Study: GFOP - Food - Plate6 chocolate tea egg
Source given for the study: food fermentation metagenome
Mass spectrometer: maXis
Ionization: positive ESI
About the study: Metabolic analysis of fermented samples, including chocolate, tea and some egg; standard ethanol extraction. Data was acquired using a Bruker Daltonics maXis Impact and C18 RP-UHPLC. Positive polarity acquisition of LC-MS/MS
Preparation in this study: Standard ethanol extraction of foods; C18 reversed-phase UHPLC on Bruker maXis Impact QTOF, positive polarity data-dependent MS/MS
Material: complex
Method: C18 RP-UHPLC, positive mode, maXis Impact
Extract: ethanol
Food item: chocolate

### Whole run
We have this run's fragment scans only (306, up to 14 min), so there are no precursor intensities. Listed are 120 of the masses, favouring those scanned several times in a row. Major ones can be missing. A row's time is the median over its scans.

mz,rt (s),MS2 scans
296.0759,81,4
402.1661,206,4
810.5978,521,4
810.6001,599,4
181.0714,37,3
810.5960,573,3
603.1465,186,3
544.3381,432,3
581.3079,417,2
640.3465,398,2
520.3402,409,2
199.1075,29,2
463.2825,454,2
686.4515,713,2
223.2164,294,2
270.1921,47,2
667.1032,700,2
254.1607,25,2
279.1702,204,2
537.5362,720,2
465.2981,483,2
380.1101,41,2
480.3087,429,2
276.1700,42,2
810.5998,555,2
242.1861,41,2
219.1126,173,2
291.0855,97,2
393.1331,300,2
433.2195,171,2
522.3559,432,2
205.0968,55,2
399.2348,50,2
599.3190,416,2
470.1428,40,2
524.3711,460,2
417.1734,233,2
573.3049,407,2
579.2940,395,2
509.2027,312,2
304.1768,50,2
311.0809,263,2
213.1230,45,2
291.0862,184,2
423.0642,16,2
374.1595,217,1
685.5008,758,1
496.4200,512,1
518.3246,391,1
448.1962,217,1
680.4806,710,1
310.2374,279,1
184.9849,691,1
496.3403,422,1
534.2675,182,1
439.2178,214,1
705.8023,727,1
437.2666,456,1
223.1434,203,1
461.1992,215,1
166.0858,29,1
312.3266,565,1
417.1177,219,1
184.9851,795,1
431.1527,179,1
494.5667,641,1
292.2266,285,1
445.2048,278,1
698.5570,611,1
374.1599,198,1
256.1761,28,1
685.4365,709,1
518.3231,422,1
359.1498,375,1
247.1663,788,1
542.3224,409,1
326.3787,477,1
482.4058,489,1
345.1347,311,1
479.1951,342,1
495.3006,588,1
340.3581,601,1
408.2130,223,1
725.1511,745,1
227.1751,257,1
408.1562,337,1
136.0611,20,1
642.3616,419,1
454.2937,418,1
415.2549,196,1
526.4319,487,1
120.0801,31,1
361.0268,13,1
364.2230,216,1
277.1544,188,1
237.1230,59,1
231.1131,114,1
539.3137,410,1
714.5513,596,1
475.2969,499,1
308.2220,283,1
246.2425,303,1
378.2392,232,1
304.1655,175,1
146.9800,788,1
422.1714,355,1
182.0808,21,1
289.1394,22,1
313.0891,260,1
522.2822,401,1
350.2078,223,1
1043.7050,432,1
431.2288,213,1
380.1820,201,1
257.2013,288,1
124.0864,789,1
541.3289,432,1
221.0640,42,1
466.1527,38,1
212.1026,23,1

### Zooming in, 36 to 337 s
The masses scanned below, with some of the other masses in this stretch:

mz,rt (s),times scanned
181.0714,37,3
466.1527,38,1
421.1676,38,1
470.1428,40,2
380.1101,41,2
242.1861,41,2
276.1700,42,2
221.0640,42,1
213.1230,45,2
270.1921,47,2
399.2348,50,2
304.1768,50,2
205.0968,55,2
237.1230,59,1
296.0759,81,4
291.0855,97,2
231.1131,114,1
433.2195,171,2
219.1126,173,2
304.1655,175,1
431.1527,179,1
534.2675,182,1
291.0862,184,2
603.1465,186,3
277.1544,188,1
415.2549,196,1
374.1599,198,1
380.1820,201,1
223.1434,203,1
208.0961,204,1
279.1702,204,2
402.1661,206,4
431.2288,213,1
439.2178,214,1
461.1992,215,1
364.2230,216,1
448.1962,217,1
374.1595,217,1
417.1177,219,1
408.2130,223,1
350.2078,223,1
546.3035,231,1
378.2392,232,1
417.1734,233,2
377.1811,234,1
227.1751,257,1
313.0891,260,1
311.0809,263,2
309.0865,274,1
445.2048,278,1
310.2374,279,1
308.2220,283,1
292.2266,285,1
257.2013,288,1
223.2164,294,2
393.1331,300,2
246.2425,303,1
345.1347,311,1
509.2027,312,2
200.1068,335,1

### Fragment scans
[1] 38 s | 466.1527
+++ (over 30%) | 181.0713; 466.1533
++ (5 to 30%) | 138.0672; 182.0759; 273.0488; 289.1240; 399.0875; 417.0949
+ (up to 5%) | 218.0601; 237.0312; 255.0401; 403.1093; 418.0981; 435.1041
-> Formula: undetermined. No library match.

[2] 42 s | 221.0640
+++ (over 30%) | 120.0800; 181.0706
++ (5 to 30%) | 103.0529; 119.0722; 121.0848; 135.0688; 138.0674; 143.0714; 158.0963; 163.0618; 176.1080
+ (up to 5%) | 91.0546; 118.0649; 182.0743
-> Formula: undetermined. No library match.

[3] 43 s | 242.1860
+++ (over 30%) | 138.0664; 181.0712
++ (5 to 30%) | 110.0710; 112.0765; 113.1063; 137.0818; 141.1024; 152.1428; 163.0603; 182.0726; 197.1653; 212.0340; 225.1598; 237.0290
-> Best ion formula, uncertain: C12H24N3O2+. Some main peaks are unassigned, so the spectrum may be mixed.

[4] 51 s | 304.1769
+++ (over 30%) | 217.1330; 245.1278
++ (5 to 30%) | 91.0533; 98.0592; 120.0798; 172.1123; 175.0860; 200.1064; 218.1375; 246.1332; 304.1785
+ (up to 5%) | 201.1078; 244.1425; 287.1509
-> Likely N=C(N)NCCCC1NC(=O)C(Cc2ccccc2)NC1=O or a close isomer (C15H21N5O2, [M+H]+). Likely class: Carboxylic acids and derivatives.
Fragment ions:
- 304.1785 C15H22N5O2+ (precursor)
- 287.1509 C15H19N4O2+ (loss of NH3)
- 245.1278 C14H17N2O2+ (loss of CH5N3)
- 217.1330 C13H17N2O+ (loss of C2H5N3O)
- 200.1064 C13H14NO+ (loss of C2H8N4O)
- 175.0860 C10H11N2O+ (loss of C5H11N3O)
- 172.1123 C12H14N+ (loss of C3H8N4O2)
- 120.0798 C8H10N+ (loss of C7H12N4O2)
- 98.0592 C5H8NO+
- 91.0533 C7H7+

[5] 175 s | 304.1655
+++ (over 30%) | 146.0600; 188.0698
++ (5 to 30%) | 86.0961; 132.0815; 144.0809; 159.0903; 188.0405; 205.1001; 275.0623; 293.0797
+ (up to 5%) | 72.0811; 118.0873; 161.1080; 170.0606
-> [M+H]+ of C16H21N3O3; a weak lead is Val-trp, CC(C)C(N)C(=O)NC(Cc1c[nH]c2ccccc12)C(=O)O or something close to it. Likely class: Carboxylic acids and derivatives.
Fragment ions:
- 188.0698 C11H10NO2+ (loss of C5H12N2O)
- 170.0606 C11H8NO+ (loss of C5H14N2O2)
- 159.0903 C10H11N2+ (loss of C6H11NO3)
- 146.0600 C9H8NO+ (loss of C7H14N2O2)
- 144.0809 C10H10N+ (loss of C6H12N2O3)
- 86.0961 C5H12N+
- 72.0811 C4H10N+

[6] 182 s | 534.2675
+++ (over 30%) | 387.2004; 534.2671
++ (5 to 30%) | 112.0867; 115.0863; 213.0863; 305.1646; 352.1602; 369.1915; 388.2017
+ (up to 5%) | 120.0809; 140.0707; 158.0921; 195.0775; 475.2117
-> C24H36N7O7+; most likely C24H35N7O7 as [M+H]+. No structure assigned.
Chance of each structure for C24H35N7O7 [M+H]+:
- CC(O)C(NC(=O)C1CCC(=O)N1)C(=O)NC(CCCNC(=N)N)C(=O)NC(Cc1ccccc1)C(=O)O (in silico): 0.17
- not listed: 0.83
Fragment ions:
- 534.2671 C24H36N7O7+ (precursor)
- 387.2004 C20H27N4O4+ (loss of C4H9N3O3)
- 352.1602 C15H22N5O5+ (loss of C9H14N2O2)
- 305.1646 C20H21N2O+
- 158.0921 C6H12N3O2+
- 140.0707 C7H10NO2+
- 120.0809 C8H10N+
- 115.0863 C5H11N2O+
- 112.0867 C5H10N3+

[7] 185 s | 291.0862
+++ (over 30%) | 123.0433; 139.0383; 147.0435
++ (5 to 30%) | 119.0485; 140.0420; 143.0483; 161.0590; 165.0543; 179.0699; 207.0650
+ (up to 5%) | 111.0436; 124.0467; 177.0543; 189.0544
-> epicatechin, C15H14O6, [M+H]+, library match (level 2). SMILES C1(c2ccc(O)c(O)c2)Oc2cc(O)cc(O)c2CC1O Ambiguous: 3`,4,4`,5,7-Pentahydroxyflavan (Oc1cc(O)c2c(c1)OC(c1ccc(O)c(O)c1)CC2O) fits too. (Phenylpropanoids and polyketides > Flavonoids).
Fragment ions:
- 207.0650 C11H11O4+ (loss of C4H4O2)
- 189.0544 C11H9O3+ (loss of C4H6O3)
- 179.0699 C10H11O3+ (loss of C5H4O3)
- 177.0543 C10H9O3+ (loss of C5H6O3)
- 165.0543 C9H9O3+ (loss of C6H6O3)
- 161.0590 C10H9O2+ (loss of C5H6O4)
- 147.0435 C9H7O2+ (loss of C6H8O4)
- 143.0483 C10H7O+ (loss of C5H8O5)
- 139.0383 C7H7O3+ (loss of C8H8O3)
- 123.0433 C7H7O2+ (loss of C8H8O4)
- 119.0485 C8H7O+ (loss of C7H8O5)
- 111.0436 C6H7O2+ (loss of C9H8O4)

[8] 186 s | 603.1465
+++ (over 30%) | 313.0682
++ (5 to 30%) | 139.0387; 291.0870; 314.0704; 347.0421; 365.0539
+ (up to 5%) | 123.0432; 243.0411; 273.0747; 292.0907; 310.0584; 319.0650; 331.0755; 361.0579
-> Appears at about the same time as scan 7, and the two masses fit one molecule, C15H14O6, as [M+H]+ there and [2M+Na]+ here. So this ion is probably C30H28NaO12+.
Fragment ions:
- 291.0870 C15H15O6+
- 139.0387 C7H7O3+

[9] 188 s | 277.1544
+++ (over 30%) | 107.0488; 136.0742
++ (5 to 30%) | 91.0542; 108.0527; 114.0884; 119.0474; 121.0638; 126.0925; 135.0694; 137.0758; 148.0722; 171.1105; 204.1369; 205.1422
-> [M+H]+ of C15H20N2O3; a weak lead is Cyclo(Tyr-Leu), CC(C)CC1NC(=O)C(Cc2ccc(O)cc2)NC1=O or something close to it. Likely class: Carboxylic acids and derivatives.
Fragment ions:
- 204.1369 C13H18NO+ (loss of C2H3NO2)
- 136.0742 C8H10NO+ (loss of C7H11NO2)
- 121.0638 C8H9O+ (loss of C7H12N2O2)
- 107.0488 C7H7O+ (loss of C8H14N2O2)
- 91.0542 C7H7+ (loss of C8H14N2O3)

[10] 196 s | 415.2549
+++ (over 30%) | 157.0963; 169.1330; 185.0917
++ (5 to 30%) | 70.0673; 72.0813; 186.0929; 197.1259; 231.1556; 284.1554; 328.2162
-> C19H35N4O6+; most likely C19H34N4O6 as [M+H]+. No structure assigned. Likely class: Polypeptides.
Chance of each structure for C19H34N4O6 [M+H]+:
- CC(C)CC(NC(=O)C(NC(=O)C1CCCN1C(=O)C(N)CO)C(C)C)C(=O)O (in silico): 0.09
- CCC(C)C(NC(=O)C(NC(=O)C1CCCN1C(=O)C(N)CO)C(C)C)C(=O)O (in silico): 0.04
- not listed: 0.87
Fragment ions:
- 185.0917 C8H13N2O3+
- 169.1330 C9H17N2O+
- 157.0963 C7H13N2O2+
- 72.0813 C4H10N+

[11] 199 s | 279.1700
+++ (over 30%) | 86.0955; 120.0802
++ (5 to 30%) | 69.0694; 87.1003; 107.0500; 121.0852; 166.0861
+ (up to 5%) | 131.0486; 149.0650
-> [M+H]+, C15H22N2O3, CC(C)CC(N)C(=O)NC(Cc1ccccc1)C(=O)O, H-Leu-Phe-OH [level 2] No standard was run, so an isomer is possible. Compound class: Organic acids and derivatives > Carboxylic acids and derivatives.
Fragment ions:
- 166.0861 C9H12NO2+ (loss of C6H11NO)
- 120.0802 C8H10N+ (loss of C7H13NO3)
- 86.0955 C5H12N+ (loss of C10H11NO3)
- 69.0694 C5H9+

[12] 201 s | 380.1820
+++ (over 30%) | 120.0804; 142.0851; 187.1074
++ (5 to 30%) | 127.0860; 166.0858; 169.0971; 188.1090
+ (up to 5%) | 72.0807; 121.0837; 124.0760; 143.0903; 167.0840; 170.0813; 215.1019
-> [M+H]+ of C18H25N3O6; a weak lead is Asp-Val-Phe, CC(C)C(NC(=O)C(N)CC(=O)O)C(=O)NC(Cc1ccccc1)C(=O)O or something close to it. Likely class: Polypeptides.
Fragment ions:
- 187.1074 C8H15N2O3+ (loss of C10H11NO3)
- 170.0813 C8H12NO3+
- 169.0971 C8H13N2O2+
- 166.0858 C9H12NO2+
- 142.0851 C7H12NO2+
- 127.0860 C6H11N2O+
- 120.0804 C8H10N+
- 72.0807 C4H10N+

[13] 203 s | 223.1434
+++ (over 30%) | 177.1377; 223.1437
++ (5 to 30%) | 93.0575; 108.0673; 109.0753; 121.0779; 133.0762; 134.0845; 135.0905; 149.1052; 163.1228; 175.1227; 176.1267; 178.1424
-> The ion is C12H19N2O2+. Likely class: Carboxylic acids and derivatives.
Fragment ions:
- 223.1437 C12H19N2O2+ (precursor)
- 177.1377 C11H17N2+ (loss of CH2O2)
- 175.1227 C11H15N2+ (loss of CH4O2)
- 163.1228 C10H15N2+ (loss of C2H4O2)
- 135.0905 C8H11N2+ (loss of C4H8O2)
- 133.0762 C8H9N2+ (loss of C4H10O2)
- 109.0753 C6H9N2+ (loss of C6H10O2)
- 108.0673 C6H8N2+•
- 93.0575 C6H7N+•

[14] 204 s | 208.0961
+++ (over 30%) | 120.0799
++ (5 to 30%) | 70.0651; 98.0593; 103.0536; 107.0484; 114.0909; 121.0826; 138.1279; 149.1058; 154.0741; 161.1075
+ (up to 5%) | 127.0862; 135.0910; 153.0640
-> [M+H]+ of C11H13NO3, probably N-acetylphenylalanine, CC(=O)NC(Cc1ccccc1)C(=O)O. Likely class: Carboxylic acids and derivatives.
Chance of each structure for C11H13NO3 [M+H]+:
- N-acetylphenylalanine, CC(=O)NC(Cc1ccccc1)C(=O)O: 0.74
- not listed: 0.26
Fragment ions:
- 120.0799 C8H10N+ phenylalanine immonium
- 107.0484 C7H7O+ (loss of C4H7NO2)
- 103.0536 C8H7+ (loss of C3H7NO3)
- 98.0593 C5H8NO+ (loss of C6H6O2)
- 70.0651 C4H8N+ (loss of C7H6O3)

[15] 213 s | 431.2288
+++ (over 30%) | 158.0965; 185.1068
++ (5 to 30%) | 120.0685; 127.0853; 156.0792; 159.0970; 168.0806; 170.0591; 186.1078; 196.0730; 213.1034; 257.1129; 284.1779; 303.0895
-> C22H31N4O5+; most likely C22H30N4O5 as [M+H]+. No structure assigned.
Chance of each structure for C22H30N4O5 [M+H]+:
- CC1NC(C(=O)NC(C(=O)NC(C(=O)O)C(C)O)C(C)C)Cc2c1[nH]c1ccccc21 (in silico): 0.22
- not listed: 0.78
Fragment ions:
- 284.1779 C19H24O2+•
- 257.1129 C11H17N2O5+ (loss of C11H14N2)
- 185.1068 C12H13N2+
- 170.0591 C11H8NO+
- 168.0806 C12H10N+
- 158.0965 C11H12N+
- 156.0792 C11H10N+
- 127.0853 C6H11N2O+
- 120.0685 C7H8N2+•

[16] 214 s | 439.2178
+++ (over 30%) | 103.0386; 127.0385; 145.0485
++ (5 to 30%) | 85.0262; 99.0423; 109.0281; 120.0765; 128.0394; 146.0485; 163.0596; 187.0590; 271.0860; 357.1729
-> C19H35O11+; most likely C19H34O11 as [M+H]+. No structure assigned. Likely class: Saccharolipids.
Fragment ions:
- 357.1729 C14H29O10+ (loss of C5H6O)
- 187.0590 C8H11O5+
- 163.0596 C6H11O5+
- 145.0485 C6H9O4+
- 127.0385 C6H7O3+
- 109.0281 C6H5O2+
- 103.0386 C4H7O3+

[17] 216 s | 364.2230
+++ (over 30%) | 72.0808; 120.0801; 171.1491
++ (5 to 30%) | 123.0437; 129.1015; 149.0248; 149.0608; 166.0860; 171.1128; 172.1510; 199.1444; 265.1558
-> Likely Val-Val-Phe, CC(C)C(N)C(=O)NC(C(=O)NC(Cc1ccccc1)C(=O)O)C(C)C or a close isomer (C19H29N3O4, [M+H]+). Likely class: Polypeptides.
Fragment ions:
- 265.1558 C17H19N3+•
- 199.1444 C10H19N2O2+ (loss of C9H11NO2)
- 171.1491 C9H19N2O+ (loss of C10H11NO3)
- 171.1128 C8H15N2O2+ (loss of C11H15NO2)
- 166.0860 C9H12NO2+ (loss of C10H18N2O2)
- 129.1015 C6H13N2O+
- 123.0437 C7H7O2+
- 120.0801 C8H10N+
- 72.0808 C4H10N+

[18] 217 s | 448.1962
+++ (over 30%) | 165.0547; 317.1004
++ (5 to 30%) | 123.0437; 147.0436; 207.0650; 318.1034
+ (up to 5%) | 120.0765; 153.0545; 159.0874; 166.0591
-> Best ion formula, uncertain: C23H30NO8+.
Fragment ions:
- 317.1004 C17H17O6+ (loss of C6H13NO2)
- 207.0650 C11H11O4+
- 165.0547 C9H9O3+
- 153.0545 C8H9O3+
- 147.0436 C9H7O2+
- 123.0437 C7H7O2+

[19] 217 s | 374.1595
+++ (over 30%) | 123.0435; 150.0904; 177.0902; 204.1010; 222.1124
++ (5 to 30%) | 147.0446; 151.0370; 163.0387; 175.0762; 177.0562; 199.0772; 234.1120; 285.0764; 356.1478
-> C20H24NO6+; most likely C20H23NO6 as [M+H]+. No structure assigned. Likely class: Flavonoids.
Chance of each structure for C20H23NO6 [M+H]+:
- Oc1ccc(C2Oc3cc(O)c(C4CCCCN4)c(O)c3CC2O)cc1O (in silico): 0.08
- Oc1ccc(C2Oc3c(c(O)cc(O)c3C3CCCCN3)CC2O)cc1O (in silico): 0.04
- not listed: 0.88
Fragment ions:
- 356.1478 C20H22NO5+ (loss of H2O)
- 285.0764 C16H13O5+ (loss of C4H11NO)
- 234.1120 C13H16NO3+ (loss of C7H8O3)
- 222.1124 C12H16NO3+ (loss of C8H8O3)
- 204.1010 C12H14NO2+ (loss of C8H10O4)
- 177.0902 C11H13O2+ (loss of C9H11NO4)
- 177.0562 C13H7N+•
- 163.0387 C9H7O3+
- 150.0904 C9H12NO+
- 147.0446 C9H7O2+
- 123.0435 C7H7O2+

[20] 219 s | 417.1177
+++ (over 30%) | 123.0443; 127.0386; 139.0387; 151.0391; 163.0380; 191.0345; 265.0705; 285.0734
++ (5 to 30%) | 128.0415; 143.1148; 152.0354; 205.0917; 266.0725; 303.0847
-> Best ion formula, uncertain: C21H21O9+.
Fragment ions:
- 303.0847 C16H15O6+ (loss of C5H6O3)
- 285.0734 C16H13O5+ (loss of C5H8O4)
- 265.0705 C13H13O6+ (loss of C8H8O3)
- 191.0345 C10H7O4+
- 163.0380 C9H7O3+
- 151.0391 C8H7O3+
- 139.0387 C7H7O3+
- 127.0386 C6H7O3+
- 123.0443 C7H7O2+

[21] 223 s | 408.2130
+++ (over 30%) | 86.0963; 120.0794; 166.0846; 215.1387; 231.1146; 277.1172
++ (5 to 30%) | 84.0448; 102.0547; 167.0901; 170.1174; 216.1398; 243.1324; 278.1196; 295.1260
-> [M+H]+ of C20H29N3O6; a weak lead is Ile-Glu-Phe, CCC(C)C(N)C(=O)NC(CCC(=O)O)C(=O)NC(Cc1ccccc1)C(=O)O or something close to it.
Chance of each structure for C20H29N3O6 [M+H]+:
- Ile-Glu-Phe, CCC(C)C(N)C(=O)NC(CCC(=O)O)C(=O)NC(Cc1ccccc1)C(=O)O: 0.34
- Leu-Glu-Phe, CC(C)CC(N)C(=O)NC(CCC(=O)O)C(=O)NC(Cc1ccccc1)C(=O)O: 0.09
- Glu-Ile-Phe, CCC(C)C(NC(=O)C(N)CCC(=O)O)C(=O)NC(Cc1ccccc1)C(=O)O: 0.04
- not listed: 0.53
Fragment ions:
- 295.1260 C14H19N2O5+ (loss of C6H11NO)
- 277.1172 C14H17N2O4+ (loss of C6H13NO2)
- 243.1324 C11H19N2O4+ (loss of C9H11NO2)
- 231.1146 C18H15+
- 215.1387 C10H19N2O3+ (loss of C10H11NO3)
- 170.1174 C9H16NO2+
- 166.0846 C9H12NO2+
- 120.0794 C8H10N+
- 102.0547 C4H8NO2+
- 86.0963 C5H12N+
- 84.0448 C4H6NO+

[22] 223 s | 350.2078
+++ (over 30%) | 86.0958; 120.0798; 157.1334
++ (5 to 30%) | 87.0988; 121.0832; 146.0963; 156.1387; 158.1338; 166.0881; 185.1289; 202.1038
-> Likely Ile-Ala-Phe, CCC(C)C(N)C(=O)NC(C)C(=O)NC(Cc1ccccc1)C(=O)O or a close isomer (C18H27N3O4, [M+H]+). Likely class: Polypeptides.
Fragment ions:
- 185.1289 C9H17N2O2+ (loss of C9H11NO2)
- 157.1334 C8H17N2O+ (loss of C10H11NO3)
- 156.1387 C9H18NO+ (loss of C9H10N2O3)
- 146.0963 C10H12N+
- 120.0798 C8H10N+
- 86.0958 C5H12N+

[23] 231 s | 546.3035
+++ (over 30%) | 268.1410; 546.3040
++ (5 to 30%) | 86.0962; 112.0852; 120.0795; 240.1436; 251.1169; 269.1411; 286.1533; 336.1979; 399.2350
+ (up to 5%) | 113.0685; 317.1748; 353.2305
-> C26H40N7O6+; most likely C26H39N7O6 as [M+H]+. No structure assigned. Likely class: Polypeptides.
Chance of each structure for C26H39N7O6 [M+H]+:
- CC(C)CC(NC(=O)C(CCCNC(=N)N)NC(=O)C1CCC(=O)N1)C(=O)NC(Cc1ccccc1)C(=O)O (in silico): 0.09
- CCC(C)C(NC(=O)C(CCCNC(=N)N)NC(=O)C1CCC(=O)N1)C(=O)NC(Cc1ccccc1)C(=O)O (in silico): 0.08
- not listed: 0.83
Fragment ions:
- 546.3040 C26H40N7O6+ (precursor)
- 336.1979 C11H26N7O5+
- 317.1748 C19H25O4+
- 286.1533 C16H20N3O2+
- 269.1411 C17H19NO2+•
- 251.1169 C16H15N2O+
- 120.0795 C8H10N+
- 86.0962 C5H12N+

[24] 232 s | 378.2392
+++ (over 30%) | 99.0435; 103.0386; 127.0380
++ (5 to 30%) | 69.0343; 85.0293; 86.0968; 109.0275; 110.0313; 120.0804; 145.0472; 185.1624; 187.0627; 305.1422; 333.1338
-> Best ion formula, uncertain: C20H32N3O4+.
Fragment ions:
- 127.0380 C6H7O3+
- 120.0804 C8H10N+
- 109.0275 C6H5O2+
- 103.0386 C4H7O3+
- 99.0435 C5H7O2+
- 86.0968 C5H12N+
- 85.0293 C4H5O2+
- 69.0343 C4H5O+

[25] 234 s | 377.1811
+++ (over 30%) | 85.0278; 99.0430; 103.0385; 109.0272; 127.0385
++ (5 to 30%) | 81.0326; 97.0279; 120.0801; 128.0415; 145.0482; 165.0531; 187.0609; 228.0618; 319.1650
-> By mass alone: 120.0801 C8H10N+, 103.0385 C4H7O3+, 85.0278 C4H5O2+. Possible markers: 120.0801 (phenylalanine immonium). Formula candidates: C18H25N4O5+, score 0.22. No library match.

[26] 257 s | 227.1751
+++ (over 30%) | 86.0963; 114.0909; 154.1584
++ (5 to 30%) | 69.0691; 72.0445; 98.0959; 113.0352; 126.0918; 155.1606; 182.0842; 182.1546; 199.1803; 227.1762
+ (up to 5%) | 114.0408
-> The ion is C12H23N2O2+. Likely class: Carboxylic acids and derivatives.
Fragment ions:
- 227.1762 C12H23N2O2+ (precursor)
- 199.1803 C11H23N2O+ (loss of CO)
- 154.1584 C10H20N+ (loss of C2H3NO2)
- 126.0918 C7H12NO+ (loss of C5H11NO)
- 114.0909 C6H12NO+ (loss of C6H11NO)
- 113.0352 C4H5N2O2+ (loss of C8H18)
- 98.0959 C6H12N+ (loss of C6H11NO2)
- 86.0963 C5H12N+ (loss of C7H11NO2)
- 72.0445 C3H6NO+ (loss of C9H17NO)
- 69.0691 C5H9+ (loss of C7H14N2O2)

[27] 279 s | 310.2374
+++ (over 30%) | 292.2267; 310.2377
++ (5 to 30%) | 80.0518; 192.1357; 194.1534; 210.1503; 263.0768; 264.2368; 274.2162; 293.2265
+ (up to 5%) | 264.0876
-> Neutral losses: H2O to 292.2267. Formula candidates: C18H32NO3+, score 0.91. The first would be C18H31NO3 as [M+H]+. Under C18H32NO3+: fragments: 292.2267 C18H30NO2+, 274.2162 C18H28NO+, 194.1534 C12H20NO+. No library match.

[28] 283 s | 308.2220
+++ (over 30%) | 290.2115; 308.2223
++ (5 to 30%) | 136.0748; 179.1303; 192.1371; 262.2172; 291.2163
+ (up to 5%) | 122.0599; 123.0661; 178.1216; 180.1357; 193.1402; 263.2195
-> C18H30NO3+; most likely C18H29NO3 as [M+H]+. No structure assigned. Likely class: Pyridines and derivatives.
Fragment ions:
- 308.2223 C18H30NO3+ (precursor)
- 290.2115 C18H28NO2+ (loss of H2O)
- 262.2172 C17H28NO+ (loss of CH2O2)
- 192.1371 C12H18NO+ (loss of C6H12O2)
- 179.1303 C11H17NO+•
- 136.0748 C8H10NO+ (loss of C10H20O2)
- 122.0599 C7H8NO+ (loss of C11H22O2)

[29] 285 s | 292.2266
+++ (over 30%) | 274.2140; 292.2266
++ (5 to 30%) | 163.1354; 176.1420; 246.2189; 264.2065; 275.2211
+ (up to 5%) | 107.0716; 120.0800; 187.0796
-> C18H30NO2+; most likely C18H29NO2 as [M+H]+. No structure assigned.
Fragment ions:
- 292.2266 C18H30NO2+ (precursor)
- 274.2140 C18H28NO+ (loss of H2O)
- 264.2065 C17H28O2+•
- 246.2189 C17H28N+ (loss of CH2O2)
- 176.1420 C12H18N+ (loss of C6H12O2)
- 163.1354 C11H17N+•
- 120.0800 C8H10N+ (loss of C10H20O2)

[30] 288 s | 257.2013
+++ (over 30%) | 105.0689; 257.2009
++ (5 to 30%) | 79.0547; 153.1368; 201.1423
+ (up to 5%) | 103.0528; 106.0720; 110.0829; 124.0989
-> The ion is C17H25N2+.
Fragment ions:
- 257.2009 C17H25N2+ (precursor)
- 153.1368 C9H17N2+ (loss of C8H8)
- 105.0689 C8H9+ (loss of C9H16N2)
- 103.0528 C8H7+ (loss of C9H18N2)
- 79.0547 C6H7+ (loss of C11H18N2)

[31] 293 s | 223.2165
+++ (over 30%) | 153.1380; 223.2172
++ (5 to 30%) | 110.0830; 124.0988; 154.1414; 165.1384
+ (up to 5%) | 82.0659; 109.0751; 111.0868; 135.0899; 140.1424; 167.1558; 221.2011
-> C14H27N2+; most likely C14H26N2 as [M+H]+. No structure assigned.
Fragment ions:
- 223.2172 C14H27N2+ (precursor)
- 165.1384 C10H17N2+ (loss of C4H10)
- 153.1380 C9H17N2+ (loss of C5H10)
- 109.0751 C6H9N2+ (loss of C8H18)

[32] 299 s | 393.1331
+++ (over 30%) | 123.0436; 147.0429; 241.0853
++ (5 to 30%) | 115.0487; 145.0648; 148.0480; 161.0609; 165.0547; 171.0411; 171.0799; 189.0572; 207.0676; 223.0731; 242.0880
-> C23H21O6+; most likely C23H20O6 as [M+H]+. No structure assigned. Likely class: Flavonoids.
Chance of each structure for C23H20O6 [M+H]+:
- Oc1ccc(C2Oc3c(C=Cc4ccccc4)c(O)cc(O)c3CC2O)cc1O (in silico): 0.17
- not listed: 0.83
Fragment ions:
- 241.0853 C15H13O3+ (loss of C8H8O3)
- 223.0731 C15H11O2+ (loss of C8H10O4)
- 171.0799 C12H11O+
- 165.0547 C9H9O3+
- 147.0429 C9H7O2+
- 145.0648 C10H9O+
- 123.0436 C7H7O2+

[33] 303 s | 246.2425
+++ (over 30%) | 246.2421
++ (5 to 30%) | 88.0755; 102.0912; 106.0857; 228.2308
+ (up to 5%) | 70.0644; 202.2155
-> The ion is C14H32NO2+.
Chance of each structure:
- 2-[decyl(2-hydroxyethyl)amino]ethanol, CCCCCCCCCCN(CCO)CCO as [M+H]+: 0.43
- Myristic acid, CCCCCCCCCCCCCC(=O)O as [M+NH4]+: 0.12
- not listed: 0.45
Fragment ions:
- 246.2421 C14H32NO2+ (precursor)
- 228.2308 C14H30NO+ (loss of H2O)
- 202.2155 C12H28NO+ (loss of C2H4O)
- 106.0857 C4H12NO2+ (loss of C10H20)
- 102.0912 C5H12NO+ (loss of C9H20O)
- 88.0755 C4H10NO+ (loss of C10H22O)
- 70.0644 C4H8N+

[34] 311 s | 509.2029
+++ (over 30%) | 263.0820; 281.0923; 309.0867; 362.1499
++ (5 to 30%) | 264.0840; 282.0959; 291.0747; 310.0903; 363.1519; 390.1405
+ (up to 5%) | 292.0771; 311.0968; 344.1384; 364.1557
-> C26H29N4O7+; most likely C26H28N4O7 as [M+H]+. No structure assigned.
Chance of each structure for C26H28N4O7 [M+H]+:
- CC(C)C(NC(=O)CN1C(=O)c2ccccc2N2C(=O)c3ccccc3C12)C(=O)NC(C(=O)O)C(C)O (in silico): 0.11
- CC(C)C(NC(=O)c1cc2c([nH]c3ccccc32)c(-c2ccc(CO)o2)n1)C(=O)NC(C(=O)O)C(C)O (in silico): 0.03
- not listed: 0.86
Fragment ions:
- 362.1499 C21H20N3O3+ (loss of C5H9NO4)
- 309.0867 C17H13N2O4+
- 291.0747 C17H11N2O3+
- 281.0923 C16H13N2O3+
- 263.0820 C16H11N2O2+

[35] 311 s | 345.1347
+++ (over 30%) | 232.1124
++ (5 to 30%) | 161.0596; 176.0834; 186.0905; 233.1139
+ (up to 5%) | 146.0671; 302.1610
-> Formula candidates: C20H17N4O2+, score 0.41. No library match.

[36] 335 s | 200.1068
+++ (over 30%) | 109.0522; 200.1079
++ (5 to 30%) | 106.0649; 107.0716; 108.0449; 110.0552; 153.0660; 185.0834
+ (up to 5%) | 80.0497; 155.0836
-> C13H14NO+; most likely C13H13NO as [M+H]+. No structure assigned. Likely class: Benzene and substituted derivatives.
Fragment ions:
- 200.1079 C13H14NO+ (precursor)
- 109.0522 C6H7NO+•
- 108.0449 C6H6NO+ (loss of C7H8)
- 106.0649 C7H8N+ (loss of C6H6O)

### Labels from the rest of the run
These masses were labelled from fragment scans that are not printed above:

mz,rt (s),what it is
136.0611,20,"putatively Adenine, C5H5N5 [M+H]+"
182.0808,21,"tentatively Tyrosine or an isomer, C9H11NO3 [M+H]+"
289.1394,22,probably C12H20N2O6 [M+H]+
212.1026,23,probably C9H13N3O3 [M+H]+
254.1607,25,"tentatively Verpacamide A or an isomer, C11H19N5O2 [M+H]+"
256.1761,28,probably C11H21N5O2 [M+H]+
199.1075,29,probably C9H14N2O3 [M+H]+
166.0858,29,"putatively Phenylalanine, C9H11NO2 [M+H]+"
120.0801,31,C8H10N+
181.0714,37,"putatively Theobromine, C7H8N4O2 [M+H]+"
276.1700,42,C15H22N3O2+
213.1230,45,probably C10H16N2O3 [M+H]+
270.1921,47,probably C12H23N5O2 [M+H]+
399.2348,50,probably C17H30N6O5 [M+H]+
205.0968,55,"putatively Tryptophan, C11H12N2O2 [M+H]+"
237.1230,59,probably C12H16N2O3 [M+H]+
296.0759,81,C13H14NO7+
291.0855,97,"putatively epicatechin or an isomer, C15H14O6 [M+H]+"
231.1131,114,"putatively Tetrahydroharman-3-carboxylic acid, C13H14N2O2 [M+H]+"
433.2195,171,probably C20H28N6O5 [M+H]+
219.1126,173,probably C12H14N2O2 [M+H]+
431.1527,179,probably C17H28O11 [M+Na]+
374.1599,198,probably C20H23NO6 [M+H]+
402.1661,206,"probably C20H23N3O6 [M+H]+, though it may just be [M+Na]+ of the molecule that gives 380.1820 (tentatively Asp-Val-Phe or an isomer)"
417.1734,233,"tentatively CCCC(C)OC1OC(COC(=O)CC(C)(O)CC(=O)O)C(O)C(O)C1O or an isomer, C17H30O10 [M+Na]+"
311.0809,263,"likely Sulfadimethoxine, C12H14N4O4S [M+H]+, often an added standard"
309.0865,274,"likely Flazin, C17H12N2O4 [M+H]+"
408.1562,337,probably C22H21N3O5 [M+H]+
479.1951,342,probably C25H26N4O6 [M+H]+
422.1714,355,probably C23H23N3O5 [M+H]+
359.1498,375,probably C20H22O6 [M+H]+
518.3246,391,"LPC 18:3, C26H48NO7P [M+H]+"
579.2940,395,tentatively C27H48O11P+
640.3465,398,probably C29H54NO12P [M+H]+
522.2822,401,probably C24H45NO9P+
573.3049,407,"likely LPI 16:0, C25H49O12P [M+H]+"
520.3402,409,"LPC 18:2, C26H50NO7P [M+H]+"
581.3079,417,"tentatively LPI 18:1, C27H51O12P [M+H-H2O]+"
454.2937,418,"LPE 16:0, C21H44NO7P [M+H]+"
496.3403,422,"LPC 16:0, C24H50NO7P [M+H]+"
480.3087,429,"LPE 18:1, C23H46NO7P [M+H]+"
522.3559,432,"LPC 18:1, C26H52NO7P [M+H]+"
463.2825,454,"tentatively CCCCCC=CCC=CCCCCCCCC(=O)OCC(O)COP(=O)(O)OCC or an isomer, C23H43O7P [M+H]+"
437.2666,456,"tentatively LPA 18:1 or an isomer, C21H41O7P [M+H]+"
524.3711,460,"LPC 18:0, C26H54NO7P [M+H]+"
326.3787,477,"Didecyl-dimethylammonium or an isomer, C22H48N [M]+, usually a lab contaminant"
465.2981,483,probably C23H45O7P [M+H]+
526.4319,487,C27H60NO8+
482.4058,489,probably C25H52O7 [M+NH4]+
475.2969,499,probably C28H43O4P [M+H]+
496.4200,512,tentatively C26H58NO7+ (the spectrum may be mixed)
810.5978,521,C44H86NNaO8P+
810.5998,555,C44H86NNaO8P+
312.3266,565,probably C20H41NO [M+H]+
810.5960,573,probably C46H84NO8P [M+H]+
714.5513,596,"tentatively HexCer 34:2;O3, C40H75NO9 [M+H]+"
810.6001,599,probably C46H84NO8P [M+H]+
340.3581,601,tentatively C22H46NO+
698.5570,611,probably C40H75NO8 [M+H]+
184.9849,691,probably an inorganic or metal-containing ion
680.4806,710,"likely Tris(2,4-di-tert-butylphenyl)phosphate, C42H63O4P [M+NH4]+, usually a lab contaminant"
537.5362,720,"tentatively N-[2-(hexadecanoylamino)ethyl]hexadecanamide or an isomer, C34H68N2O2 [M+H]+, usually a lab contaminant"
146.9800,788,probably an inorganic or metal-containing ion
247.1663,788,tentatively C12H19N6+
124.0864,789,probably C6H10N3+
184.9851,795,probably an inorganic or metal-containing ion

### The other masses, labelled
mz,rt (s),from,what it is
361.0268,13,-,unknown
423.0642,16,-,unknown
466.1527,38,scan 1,unknown
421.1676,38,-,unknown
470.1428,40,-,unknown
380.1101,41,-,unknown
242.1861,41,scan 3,tentatively C12H24N3O2+ (the spectrum may be mixed)
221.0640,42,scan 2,unknown
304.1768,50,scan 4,"likely N=C(N)NCCCC1NC(=O)C(Cc2ccccc2)NC1=O or an isomer, C15H21N5O2 [M+H]+"
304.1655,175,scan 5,"tentatively Val-trp or an isomer, C16H21N3O3 [M+H]+"
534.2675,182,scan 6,probably C24H35N7O7 [M+H]+
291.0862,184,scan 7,"putatively epicatechin or an isomer, C15H14O6 [M+H]+"
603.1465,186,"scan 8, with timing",probably [2M+Na]+ of the molecule that gives 291.0862 (putatively epicatechin or an isomer)
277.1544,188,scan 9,"tentatively Cyclo(Tyr-Leu) or an isomer, C15H20N2O3 [M+H]+"
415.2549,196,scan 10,probably C19H34N4O6 [M+H]+
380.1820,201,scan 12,"tentatively Asp-Val-Phe or an isomer, C18H25N3O6 [M+H]+"
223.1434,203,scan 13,C12H19N2O2+
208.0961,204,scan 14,"likely N-acetylphenylalanine, C11H13NO3 [M+H]+"
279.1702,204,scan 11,"putatively H-Leu-Phe-OH or an isomer, C15H22N2O3 [M+H]+"
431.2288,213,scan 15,probably C22H30N4O5 [M+H]+
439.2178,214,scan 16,probably C19H34O11 [M+H]+
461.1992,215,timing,probably [M+Na]+ of the molecule that gives 439.2178 (C19H34O11)
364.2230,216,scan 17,"likely Val-Val-Phe or an isomer, C19H29N3O4 [M+H]+"
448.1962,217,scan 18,tentatively C23H30NO8+
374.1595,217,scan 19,probably C20H23NO6 [M+H]+
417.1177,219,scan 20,tentatively C21H21O9+
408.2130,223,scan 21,"tentatively Ile-Glu-Phe or an isomer, C20H29N3O6 [M+H]+"
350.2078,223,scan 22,"likely Ile-Ala-Phe or an isomer, C18H27N3O4 [M+H]+"
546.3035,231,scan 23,probably C26H39N7O6 [M+H]+
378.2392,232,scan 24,tentatively C20H32N3O4+
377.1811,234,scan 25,unknown
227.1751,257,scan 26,C12H23N2O2+
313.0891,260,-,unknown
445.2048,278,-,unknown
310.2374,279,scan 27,unknown
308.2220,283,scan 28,probably C18H29NO3 [M+H]+
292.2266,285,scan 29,probably C18H29NO2 [M+H]+
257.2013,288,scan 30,C17H25N2+
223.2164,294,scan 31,probably C14H26N2 [M+H]+
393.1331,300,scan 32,probably C23H20O6 [M+H]+
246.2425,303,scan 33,C14H32NO2+
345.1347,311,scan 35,unknown
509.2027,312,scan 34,probably C26H28N4O7 [M+H]+
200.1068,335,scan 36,probably C13H13NO [M+H]+
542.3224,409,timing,probably [M+Na]+ of the molecule that gives 520.3402 (LPC 18:2)
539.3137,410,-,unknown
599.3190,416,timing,probably [M+H]+ of the molecule that gives 581.3079 (tentatively LPI 18:1)
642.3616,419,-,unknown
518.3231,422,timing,probably [M+Na]+ of the molecule that gives 496.3403 (LPC 16:0)
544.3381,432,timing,probably [M+Na]+ of the molecule that gives 522.3559 (LPC 18:1)
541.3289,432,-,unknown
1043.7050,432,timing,probably [2M+H]+ of the molecule that gives 522.3559 (LPC 18:1)
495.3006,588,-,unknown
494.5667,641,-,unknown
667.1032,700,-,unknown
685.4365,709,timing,"probably [M+Na]+ of the molecule that gives 680.4806 (likely Tris(2,4-di-tert-butylphenyl)phosphate), usually a lab contaminant"
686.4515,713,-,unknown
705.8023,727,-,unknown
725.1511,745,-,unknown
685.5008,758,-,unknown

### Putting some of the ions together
- At 184 s, 2 masses probably come from one molecule, putatively epicatechin or an isomer (C15H14O6): 291.0862 [M+H]+ and 603.1465 [2M+Na]+.
- At 214 s, 2 masses probably come from one molecule, C19H34O11: 439.2178 [M+H]+ and 461.1992 [M+Na]+.
- At 409 s, 2 masses probably come from one molecule, LPC 18:2 (C26H50NO7P): 520.3402 [M+H]+ and 542.3224 [M+Na]+.
- At 417 s, 2 masses probably come from one molecule, tentatively LPI 18:1 (C27H51O12P): 581.3079 [M+H-H2O]+ and 599.3190 [M+H]+.
- At 422 s, 2 masses probably come from one molecule, LPC 16:0 (C24H50NO7P): 496.3403 [M+H]+ and 518.3231 [M+Na]+.
- At 432 s, 3 masses probably come from one molecule, LPC 18:1 (C26H52NO7P): 522.3559 [M+H]+, 544.3381 [M+Na]+ and 1043.7050 [2M+H]+.
- At 710 s, 2 masses probably come from one molecule, likely Tris(2,4-di-tert-butylphenyl)phosphate (C42H63O4P), usually a lab contaminant: 680.4806 [M+NH4]+ and 685.4365 [M+Na]+.